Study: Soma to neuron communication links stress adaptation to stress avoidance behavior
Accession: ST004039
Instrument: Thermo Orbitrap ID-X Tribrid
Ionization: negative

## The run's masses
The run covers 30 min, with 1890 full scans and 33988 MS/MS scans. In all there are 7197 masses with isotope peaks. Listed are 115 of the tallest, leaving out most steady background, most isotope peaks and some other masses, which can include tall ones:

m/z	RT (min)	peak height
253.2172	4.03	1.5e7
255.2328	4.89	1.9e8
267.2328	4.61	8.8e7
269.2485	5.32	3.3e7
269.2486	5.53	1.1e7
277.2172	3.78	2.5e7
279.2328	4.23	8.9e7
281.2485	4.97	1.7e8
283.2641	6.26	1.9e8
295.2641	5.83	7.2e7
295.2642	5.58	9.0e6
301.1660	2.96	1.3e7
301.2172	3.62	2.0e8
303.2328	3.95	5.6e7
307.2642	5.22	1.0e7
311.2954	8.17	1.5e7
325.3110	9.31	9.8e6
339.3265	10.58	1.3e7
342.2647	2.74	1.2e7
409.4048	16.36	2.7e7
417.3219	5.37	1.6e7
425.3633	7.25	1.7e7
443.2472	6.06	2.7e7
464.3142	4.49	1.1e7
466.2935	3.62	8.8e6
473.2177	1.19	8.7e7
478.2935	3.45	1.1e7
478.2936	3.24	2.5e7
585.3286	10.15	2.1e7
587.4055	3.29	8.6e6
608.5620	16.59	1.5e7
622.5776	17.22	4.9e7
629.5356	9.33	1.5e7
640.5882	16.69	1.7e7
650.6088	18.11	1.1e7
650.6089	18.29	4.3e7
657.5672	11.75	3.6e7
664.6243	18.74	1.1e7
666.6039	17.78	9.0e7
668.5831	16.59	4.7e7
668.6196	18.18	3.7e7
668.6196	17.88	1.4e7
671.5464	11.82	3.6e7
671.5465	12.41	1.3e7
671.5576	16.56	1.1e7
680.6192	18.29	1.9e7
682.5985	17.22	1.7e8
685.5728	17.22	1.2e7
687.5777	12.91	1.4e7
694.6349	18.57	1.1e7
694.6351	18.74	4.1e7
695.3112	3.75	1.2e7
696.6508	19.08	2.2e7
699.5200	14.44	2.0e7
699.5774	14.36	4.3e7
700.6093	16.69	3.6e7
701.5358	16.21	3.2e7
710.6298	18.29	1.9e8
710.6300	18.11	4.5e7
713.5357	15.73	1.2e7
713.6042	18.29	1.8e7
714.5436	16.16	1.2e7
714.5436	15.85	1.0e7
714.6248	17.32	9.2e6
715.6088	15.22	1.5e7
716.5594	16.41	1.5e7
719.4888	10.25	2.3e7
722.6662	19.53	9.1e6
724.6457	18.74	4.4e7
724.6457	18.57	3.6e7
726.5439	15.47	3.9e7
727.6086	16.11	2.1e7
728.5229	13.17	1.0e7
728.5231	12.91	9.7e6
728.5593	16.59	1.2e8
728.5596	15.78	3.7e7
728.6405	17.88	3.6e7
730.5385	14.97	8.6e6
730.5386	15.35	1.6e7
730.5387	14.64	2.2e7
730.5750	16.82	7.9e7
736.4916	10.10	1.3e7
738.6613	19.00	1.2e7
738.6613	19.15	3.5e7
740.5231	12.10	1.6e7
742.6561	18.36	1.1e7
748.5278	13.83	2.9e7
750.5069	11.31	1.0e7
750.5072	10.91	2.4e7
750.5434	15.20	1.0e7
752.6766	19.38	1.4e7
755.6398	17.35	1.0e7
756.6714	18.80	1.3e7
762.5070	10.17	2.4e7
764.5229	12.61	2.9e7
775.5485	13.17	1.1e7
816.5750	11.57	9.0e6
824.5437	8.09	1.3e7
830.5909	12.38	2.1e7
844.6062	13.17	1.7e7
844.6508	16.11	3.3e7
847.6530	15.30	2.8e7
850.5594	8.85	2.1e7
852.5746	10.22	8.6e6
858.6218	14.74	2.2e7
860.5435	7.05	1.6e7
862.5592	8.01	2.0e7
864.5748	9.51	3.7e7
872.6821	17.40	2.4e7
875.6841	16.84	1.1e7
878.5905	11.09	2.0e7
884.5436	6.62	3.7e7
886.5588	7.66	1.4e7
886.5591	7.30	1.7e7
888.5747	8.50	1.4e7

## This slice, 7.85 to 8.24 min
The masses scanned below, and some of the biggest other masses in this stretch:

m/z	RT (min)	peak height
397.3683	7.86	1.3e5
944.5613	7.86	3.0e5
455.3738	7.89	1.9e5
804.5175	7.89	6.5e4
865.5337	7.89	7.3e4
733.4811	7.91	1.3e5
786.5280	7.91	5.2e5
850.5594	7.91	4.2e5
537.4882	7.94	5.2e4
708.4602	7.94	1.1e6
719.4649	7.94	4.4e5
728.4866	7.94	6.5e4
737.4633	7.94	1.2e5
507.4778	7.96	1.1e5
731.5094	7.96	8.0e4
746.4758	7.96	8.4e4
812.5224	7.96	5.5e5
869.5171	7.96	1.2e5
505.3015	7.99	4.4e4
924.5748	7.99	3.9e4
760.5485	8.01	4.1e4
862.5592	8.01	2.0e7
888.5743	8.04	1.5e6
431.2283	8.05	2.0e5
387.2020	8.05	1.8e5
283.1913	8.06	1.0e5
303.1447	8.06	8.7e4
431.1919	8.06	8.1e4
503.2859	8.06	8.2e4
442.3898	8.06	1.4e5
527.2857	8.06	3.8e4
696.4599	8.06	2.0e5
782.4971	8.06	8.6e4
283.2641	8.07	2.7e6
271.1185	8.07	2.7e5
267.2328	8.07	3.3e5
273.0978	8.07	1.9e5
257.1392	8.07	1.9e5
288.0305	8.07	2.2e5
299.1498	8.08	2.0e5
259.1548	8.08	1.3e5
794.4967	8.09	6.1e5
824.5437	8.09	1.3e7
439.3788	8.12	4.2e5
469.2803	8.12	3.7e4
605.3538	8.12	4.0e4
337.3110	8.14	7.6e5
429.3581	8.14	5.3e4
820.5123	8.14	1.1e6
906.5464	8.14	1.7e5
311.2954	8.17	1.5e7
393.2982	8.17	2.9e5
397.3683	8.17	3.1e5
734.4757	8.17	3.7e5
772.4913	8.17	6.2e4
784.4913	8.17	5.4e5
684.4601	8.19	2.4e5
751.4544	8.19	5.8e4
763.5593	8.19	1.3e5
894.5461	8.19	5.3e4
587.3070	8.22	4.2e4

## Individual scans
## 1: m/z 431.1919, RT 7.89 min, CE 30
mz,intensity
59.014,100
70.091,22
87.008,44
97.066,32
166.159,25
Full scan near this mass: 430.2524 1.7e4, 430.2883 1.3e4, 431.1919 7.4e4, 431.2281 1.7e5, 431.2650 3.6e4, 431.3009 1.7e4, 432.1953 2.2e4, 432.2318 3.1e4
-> Ion formula probably C20H31O10-. (p = 0.90) The spectrum may be mixed.
Annotated peaks:
- m/z 59.014 C2H3O2-
- m/z 87.008 C3H3O3-
- m/z 97.066 C6H9O-

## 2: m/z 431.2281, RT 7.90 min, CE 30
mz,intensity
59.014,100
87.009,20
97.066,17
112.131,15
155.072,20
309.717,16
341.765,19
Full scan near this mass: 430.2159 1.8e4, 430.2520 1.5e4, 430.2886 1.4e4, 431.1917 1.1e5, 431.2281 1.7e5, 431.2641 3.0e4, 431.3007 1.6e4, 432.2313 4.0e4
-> Composition C21H35O9-; not identified further. (p = 1.00).
Annotated peaks:
- m/z 59.014 C2H3O2-
- m/z 87.009 C3H3O3-
- m/z 97.066 C6H9O-
- m/z 155.072 C8H11O3-

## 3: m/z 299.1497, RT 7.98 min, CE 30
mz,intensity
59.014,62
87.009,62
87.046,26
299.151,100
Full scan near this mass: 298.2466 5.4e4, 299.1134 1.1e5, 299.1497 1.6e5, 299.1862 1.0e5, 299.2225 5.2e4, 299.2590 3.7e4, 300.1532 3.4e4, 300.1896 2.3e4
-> Composition C15H23O6-; not identified further. (p = 0.95).
Annotated peaks:
- m/z 59.014 C2H3O2-
- m/z 87.009 C3H3O3-
- m/z 87.046 C4H7O2-
- m/z 299.151 C15H23O6- precursor

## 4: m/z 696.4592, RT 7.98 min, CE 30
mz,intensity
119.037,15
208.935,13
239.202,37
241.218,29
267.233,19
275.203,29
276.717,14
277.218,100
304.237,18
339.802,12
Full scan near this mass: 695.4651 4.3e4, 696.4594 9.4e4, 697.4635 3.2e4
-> C38H67NO8P-; most likely C38H68NO8P as [M-H]-. No structure assigned. (p = 0.87). Likely class: Glycerophospholipids.
Annotated peaks:
- m/z 119.037 C7H5NO-•
- m/z 239.202 C15H27O2-
- m/z 241.218 C15H29O2-
- m/z 267.233 C17H31O2-
- m/z 277.218 C18H29O2-

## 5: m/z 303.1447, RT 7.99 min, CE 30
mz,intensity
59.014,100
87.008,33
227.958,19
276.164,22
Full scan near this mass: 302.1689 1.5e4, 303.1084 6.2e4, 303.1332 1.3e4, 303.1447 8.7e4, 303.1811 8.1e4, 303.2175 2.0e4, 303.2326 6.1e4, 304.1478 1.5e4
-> Ion formula probably C14H23O7-. (p = 0.88) The spectrum may be mixed.
Annotated peaks:
- m/z 59.014 C2H3O2-
- m/z 87.008 C3H3O3-

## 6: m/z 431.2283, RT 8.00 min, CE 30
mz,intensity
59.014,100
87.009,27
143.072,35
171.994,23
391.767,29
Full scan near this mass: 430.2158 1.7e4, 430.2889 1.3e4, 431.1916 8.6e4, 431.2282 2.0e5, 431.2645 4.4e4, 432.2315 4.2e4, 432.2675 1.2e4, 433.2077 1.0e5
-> Ion formula probably C21H35O9-. (p = 0.61).
Annotated peaks:
- m/z 59.014 C2H3O2-
- m/z 87.009 C3H3O3-
- m/z 143.072 C7H11O3-

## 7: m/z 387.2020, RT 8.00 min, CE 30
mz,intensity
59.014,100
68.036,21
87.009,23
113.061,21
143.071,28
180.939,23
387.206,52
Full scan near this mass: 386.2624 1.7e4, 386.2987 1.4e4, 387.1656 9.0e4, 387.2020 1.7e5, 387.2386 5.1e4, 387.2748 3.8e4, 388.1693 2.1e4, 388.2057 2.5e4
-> Candidate ion formulas, none certain: C19H31O8- 0.89. Under C19H31O8-: assigned ions: 143.071 C7H11O3-, 113.061 C6H9O2-, 87.009 C3H3O3-, 59.014 C2H3O2-. The spectrum may be mixed.

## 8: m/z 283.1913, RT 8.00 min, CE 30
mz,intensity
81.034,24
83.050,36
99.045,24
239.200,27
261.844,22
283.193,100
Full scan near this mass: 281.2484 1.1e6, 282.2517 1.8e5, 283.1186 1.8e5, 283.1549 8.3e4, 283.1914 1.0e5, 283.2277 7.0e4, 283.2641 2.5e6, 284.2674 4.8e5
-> Composition C16H27O4-; not identified further. (p = 0.99).
Annotated peaks:
- m/z 81.034 C5H5O-
- m/z 83.050 C5H7O-
- m/z 99.045 C5H7O2-
- m/z 283.193 C16H27O4- precursor

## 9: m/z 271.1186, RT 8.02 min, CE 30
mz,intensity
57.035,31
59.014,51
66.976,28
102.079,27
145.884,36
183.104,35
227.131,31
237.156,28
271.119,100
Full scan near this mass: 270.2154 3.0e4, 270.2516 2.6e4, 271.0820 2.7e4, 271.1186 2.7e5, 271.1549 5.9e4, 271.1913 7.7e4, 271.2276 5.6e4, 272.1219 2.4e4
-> Composition C13H19O6-; not identified further. This scan alone may not settle the call.

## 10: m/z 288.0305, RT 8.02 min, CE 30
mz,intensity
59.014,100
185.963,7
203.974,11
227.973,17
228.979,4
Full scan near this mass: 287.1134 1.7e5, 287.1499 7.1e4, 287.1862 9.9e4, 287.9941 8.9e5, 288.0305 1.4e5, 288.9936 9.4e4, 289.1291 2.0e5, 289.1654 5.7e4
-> Candidate ion formulas, none certain: C11H12Cl2N3O2- 0.52. The first would be C11H13Cl2N3O2 as [M-H]-. Under C11H12Cl2N3O2-: assigned ions: 227.973 C8H4Cl2N3O-, 203.974 C6H4Cl2N3O-, 185.963 C6H2Cl2N3-, 59.014 C2H3O2-. The spectrum may be mixed.

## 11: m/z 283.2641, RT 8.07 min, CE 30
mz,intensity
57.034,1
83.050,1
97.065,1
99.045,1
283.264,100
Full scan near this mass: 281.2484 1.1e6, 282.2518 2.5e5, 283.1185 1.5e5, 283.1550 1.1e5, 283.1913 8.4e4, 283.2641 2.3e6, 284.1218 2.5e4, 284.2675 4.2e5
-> Composition C18H35O2-; not identified further. Possibly formed in the source. (p = 0.99).
Annotated peaks:
- m/z 57.034 C3H5O-
- m/z 83.050 C5H7O-
- m/z 97.065 C6H9O-
- m/z 99.045 C5H7O2-
- m/z 283.264 C18H35O2- precursor

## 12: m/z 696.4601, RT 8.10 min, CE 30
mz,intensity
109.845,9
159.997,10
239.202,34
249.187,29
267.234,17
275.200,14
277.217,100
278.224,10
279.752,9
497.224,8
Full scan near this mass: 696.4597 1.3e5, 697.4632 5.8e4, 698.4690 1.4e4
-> Ion formula probably C38H67NO8P-.
Annotated peaks:
- m/z 239.202 C15H27O2-
- m/z 249.187 C16H25O2-
- m/z 277.217 C18H29O2-

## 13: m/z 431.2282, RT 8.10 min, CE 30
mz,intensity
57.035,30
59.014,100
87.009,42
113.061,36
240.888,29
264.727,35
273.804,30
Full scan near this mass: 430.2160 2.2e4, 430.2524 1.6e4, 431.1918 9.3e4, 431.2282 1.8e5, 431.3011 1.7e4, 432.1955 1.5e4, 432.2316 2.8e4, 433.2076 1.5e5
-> Composition C21H35O9-; not identified further. (p = 1.00).
Annotated peaks:
- m/z 57.035 C3H5O-
- m/z 59.014 C2H3O2-
- m/z 87.009 C3H3O3-
- m/z 113.061 C6H9O2-

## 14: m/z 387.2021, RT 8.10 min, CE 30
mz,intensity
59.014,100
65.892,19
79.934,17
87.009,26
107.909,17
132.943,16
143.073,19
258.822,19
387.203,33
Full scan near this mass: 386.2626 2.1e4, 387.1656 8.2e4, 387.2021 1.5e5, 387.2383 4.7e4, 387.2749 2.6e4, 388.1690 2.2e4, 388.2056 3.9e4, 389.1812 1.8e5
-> Composition C19H31O8-; not identified further. This scan alone may not settle the call. (p = 0.97) The spectrum may be mixed.
Annotated peaks:
- m/z 59.014 C2H3O2-
- m/z 87.009 C3H3O3-
- m/z 387.203 C19H31O8- precursor

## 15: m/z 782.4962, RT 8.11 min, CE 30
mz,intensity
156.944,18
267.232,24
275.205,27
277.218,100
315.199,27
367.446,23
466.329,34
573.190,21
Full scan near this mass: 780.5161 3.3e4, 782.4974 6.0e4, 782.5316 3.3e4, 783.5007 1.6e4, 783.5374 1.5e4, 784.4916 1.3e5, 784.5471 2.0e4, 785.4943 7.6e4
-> Ion formula probably C42H73NO10P-. (p = 0.57).
Annotated peaks:
- m/z 267.232 C17H31O2-
- m/z 277.218 C18H29O2-
- m/z 315.199 C23H25N-•
- m/z 466.329 C23H49NO6P-

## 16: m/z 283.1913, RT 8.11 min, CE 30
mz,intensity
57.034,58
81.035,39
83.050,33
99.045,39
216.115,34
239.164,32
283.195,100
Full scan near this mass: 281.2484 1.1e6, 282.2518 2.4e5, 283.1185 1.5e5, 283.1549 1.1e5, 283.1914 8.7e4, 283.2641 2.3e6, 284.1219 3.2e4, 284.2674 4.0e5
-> Composition C16H27O4-; not identified further. (p = 0.99).
Annotated peaks:
- m/z 57.034 C3H5O-
- m/z 81.035 C5H5O-
- m/z 83.050 C5H7O-
- m/z 99.045 C5H7O2-

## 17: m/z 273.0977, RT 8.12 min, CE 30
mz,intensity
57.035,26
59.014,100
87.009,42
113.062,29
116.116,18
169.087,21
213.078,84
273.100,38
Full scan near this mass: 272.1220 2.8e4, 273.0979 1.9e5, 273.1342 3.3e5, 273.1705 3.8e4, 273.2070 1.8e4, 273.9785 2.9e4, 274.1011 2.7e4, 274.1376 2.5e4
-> Composition C12H17O7-; not identified further. (p = 0.99).
Annotated peaks:
- m/z 57.035 C3H5O-
- m/z 59.014 C2H3O2-
- m/z 87.009 C3H3O3-
- m/z 113.062 C6H9O2-
- m/z 169.087 C9H13O3-
- m/z 273.100 C12H17O7- precursor

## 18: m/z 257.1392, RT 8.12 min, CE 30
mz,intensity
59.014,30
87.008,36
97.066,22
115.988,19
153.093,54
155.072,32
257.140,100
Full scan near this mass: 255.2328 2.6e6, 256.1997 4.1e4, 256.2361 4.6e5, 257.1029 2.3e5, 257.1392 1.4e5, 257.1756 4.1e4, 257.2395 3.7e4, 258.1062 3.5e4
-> Composition C13H21O5-; not identified further. (p = 0.96).
Annotated peaks:
- m/z 59.014 C2H3O2-
- m/z 87.008 C3H3O3-
- m/z 97.066 C6H9O-
- m/z 153.093 C9H13O2-
- m/z 155.072 C8H11O3-
- m/z 257.140 C13H21O5- precursor

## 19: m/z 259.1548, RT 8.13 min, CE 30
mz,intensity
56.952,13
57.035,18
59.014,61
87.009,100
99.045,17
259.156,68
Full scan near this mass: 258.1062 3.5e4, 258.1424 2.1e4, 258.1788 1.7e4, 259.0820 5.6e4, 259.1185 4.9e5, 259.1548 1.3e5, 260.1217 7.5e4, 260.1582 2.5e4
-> Composition C13H23O5-; not identified further. (p = 1.00).
Annotated peaks:
- m/z 57.035 C3H5O-
- m/z 59.014 C2H3O2-
- m/z 87.009 C3H3O3-
- m/z 99.045 C5H7O2-
- m/z 259.156 C13H23O5- precursor

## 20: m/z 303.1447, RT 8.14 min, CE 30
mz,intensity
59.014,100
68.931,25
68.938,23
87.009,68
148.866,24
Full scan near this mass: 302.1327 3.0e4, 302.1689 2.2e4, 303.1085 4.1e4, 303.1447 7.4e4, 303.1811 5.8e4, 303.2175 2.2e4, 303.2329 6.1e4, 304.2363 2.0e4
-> Ion formula probably C14H23O7-. This scan alone may not settle the call. (p = 0.88) The spectrum may be mixed.
Annotated peaks:
- m/z 59.014 C2H3O2-
- m/z 87.009 C3H3O3-

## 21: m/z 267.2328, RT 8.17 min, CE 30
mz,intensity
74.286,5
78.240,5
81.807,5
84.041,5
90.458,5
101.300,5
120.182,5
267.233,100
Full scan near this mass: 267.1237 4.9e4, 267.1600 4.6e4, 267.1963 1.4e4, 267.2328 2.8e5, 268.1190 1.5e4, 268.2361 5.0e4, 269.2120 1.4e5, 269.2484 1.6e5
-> Composition C17H31O2-; not identified further. Possibly formed in the source.

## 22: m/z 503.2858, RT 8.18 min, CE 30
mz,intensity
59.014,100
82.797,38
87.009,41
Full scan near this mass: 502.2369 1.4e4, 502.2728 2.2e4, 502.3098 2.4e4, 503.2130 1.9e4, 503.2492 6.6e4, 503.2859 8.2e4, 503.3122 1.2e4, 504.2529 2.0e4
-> Composition C25H43O10-; not identified further. Another ion of the same compound would help confirm this. (p = 0.90) The spectrum may be mixed.
Annotated peaks:
- m/z 59.014 C2H3O2-
- m/z 87.009 C3H3O3-

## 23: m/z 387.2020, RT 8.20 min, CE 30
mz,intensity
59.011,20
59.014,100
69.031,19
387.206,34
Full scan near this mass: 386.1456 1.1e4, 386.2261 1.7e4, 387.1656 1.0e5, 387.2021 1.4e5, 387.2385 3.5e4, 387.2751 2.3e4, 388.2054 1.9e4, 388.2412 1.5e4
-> Composition C19H31O8-; not identified further. This scan alone may not settle the call. (p = 0.97) The spectrum may be mixed.
Annotated peaks:
- m/z 59.014 C2H3O2-
- m/z 387.206 C19H31O8- precursor

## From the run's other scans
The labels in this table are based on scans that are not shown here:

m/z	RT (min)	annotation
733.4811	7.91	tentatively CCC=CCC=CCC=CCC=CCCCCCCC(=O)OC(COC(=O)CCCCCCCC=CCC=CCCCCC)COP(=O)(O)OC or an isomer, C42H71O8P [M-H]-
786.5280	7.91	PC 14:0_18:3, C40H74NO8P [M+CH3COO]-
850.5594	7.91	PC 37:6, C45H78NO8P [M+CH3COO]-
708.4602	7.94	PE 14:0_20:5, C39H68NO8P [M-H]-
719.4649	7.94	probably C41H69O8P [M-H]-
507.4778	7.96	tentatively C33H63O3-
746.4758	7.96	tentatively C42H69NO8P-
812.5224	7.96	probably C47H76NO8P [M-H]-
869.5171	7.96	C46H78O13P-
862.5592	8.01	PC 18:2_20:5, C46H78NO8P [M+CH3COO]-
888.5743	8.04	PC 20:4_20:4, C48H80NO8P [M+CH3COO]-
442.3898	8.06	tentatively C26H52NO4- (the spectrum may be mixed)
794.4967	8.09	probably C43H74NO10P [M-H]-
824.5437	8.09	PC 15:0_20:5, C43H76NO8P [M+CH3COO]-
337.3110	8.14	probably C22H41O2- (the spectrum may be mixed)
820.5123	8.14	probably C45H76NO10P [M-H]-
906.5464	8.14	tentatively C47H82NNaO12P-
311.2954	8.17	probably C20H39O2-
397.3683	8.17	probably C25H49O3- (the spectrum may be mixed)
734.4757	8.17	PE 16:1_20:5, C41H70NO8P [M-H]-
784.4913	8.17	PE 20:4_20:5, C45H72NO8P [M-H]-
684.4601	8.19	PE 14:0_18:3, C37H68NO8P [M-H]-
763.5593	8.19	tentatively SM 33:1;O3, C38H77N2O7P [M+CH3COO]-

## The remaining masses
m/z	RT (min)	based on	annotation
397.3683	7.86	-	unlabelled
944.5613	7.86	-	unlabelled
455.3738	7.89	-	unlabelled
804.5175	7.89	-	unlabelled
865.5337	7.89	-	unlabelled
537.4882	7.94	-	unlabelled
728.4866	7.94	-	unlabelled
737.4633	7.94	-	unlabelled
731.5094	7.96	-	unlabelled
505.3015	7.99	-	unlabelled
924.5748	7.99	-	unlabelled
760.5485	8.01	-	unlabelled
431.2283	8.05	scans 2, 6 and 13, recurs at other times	C21H35O9- (perhaps background, or a peak's tail)
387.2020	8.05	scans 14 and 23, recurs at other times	probably C19H31O8- (the spectrum may be mixed) (perhaps background, or a peak's tail)
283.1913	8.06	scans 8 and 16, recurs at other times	C16H27O4- (perhaps background, or a peak's tail)
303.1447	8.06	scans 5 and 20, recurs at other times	tentatively C14H23O7- (the spectrum may be mixed) (perhaps background, or a peak's tail)
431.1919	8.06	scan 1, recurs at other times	tentatively C20H31O10- (the spectrum may be mixed) (perhaps background, or a peak's tail)
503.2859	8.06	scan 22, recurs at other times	probably C25H43O10- (the spectrum may be mixed) (perhaps background, or a peak's tail)
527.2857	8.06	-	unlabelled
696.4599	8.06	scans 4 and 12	probably C38H68NO8P [M-H]-
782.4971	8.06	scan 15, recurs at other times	tentatively C42H73NO10P- (perhaps background, or a peak's tail)
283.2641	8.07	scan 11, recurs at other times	C18H35O2- (perhaps background, or a peak's tail)
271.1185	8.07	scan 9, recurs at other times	probably C13H19O6- (perhaps background, or a peak's tail)
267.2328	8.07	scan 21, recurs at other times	probably C17H31O2- (perhaps background, or a peak's tail)
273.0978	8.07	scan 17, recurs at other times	C12H17O7- (perhaps background, or a peak's tail)
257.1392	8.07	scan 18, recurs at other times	C13H21O5- (perhaps background, or a peak's tail)
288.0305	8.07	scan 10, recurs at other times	unlabelled (perhaps background, or a peak's tail)
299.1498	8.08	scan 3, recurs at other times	C15H23O6- (perhaps background, or a peak's tail)
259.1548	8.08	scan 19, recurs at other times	C13H23O5- (perhaps background, or a peak's tail)
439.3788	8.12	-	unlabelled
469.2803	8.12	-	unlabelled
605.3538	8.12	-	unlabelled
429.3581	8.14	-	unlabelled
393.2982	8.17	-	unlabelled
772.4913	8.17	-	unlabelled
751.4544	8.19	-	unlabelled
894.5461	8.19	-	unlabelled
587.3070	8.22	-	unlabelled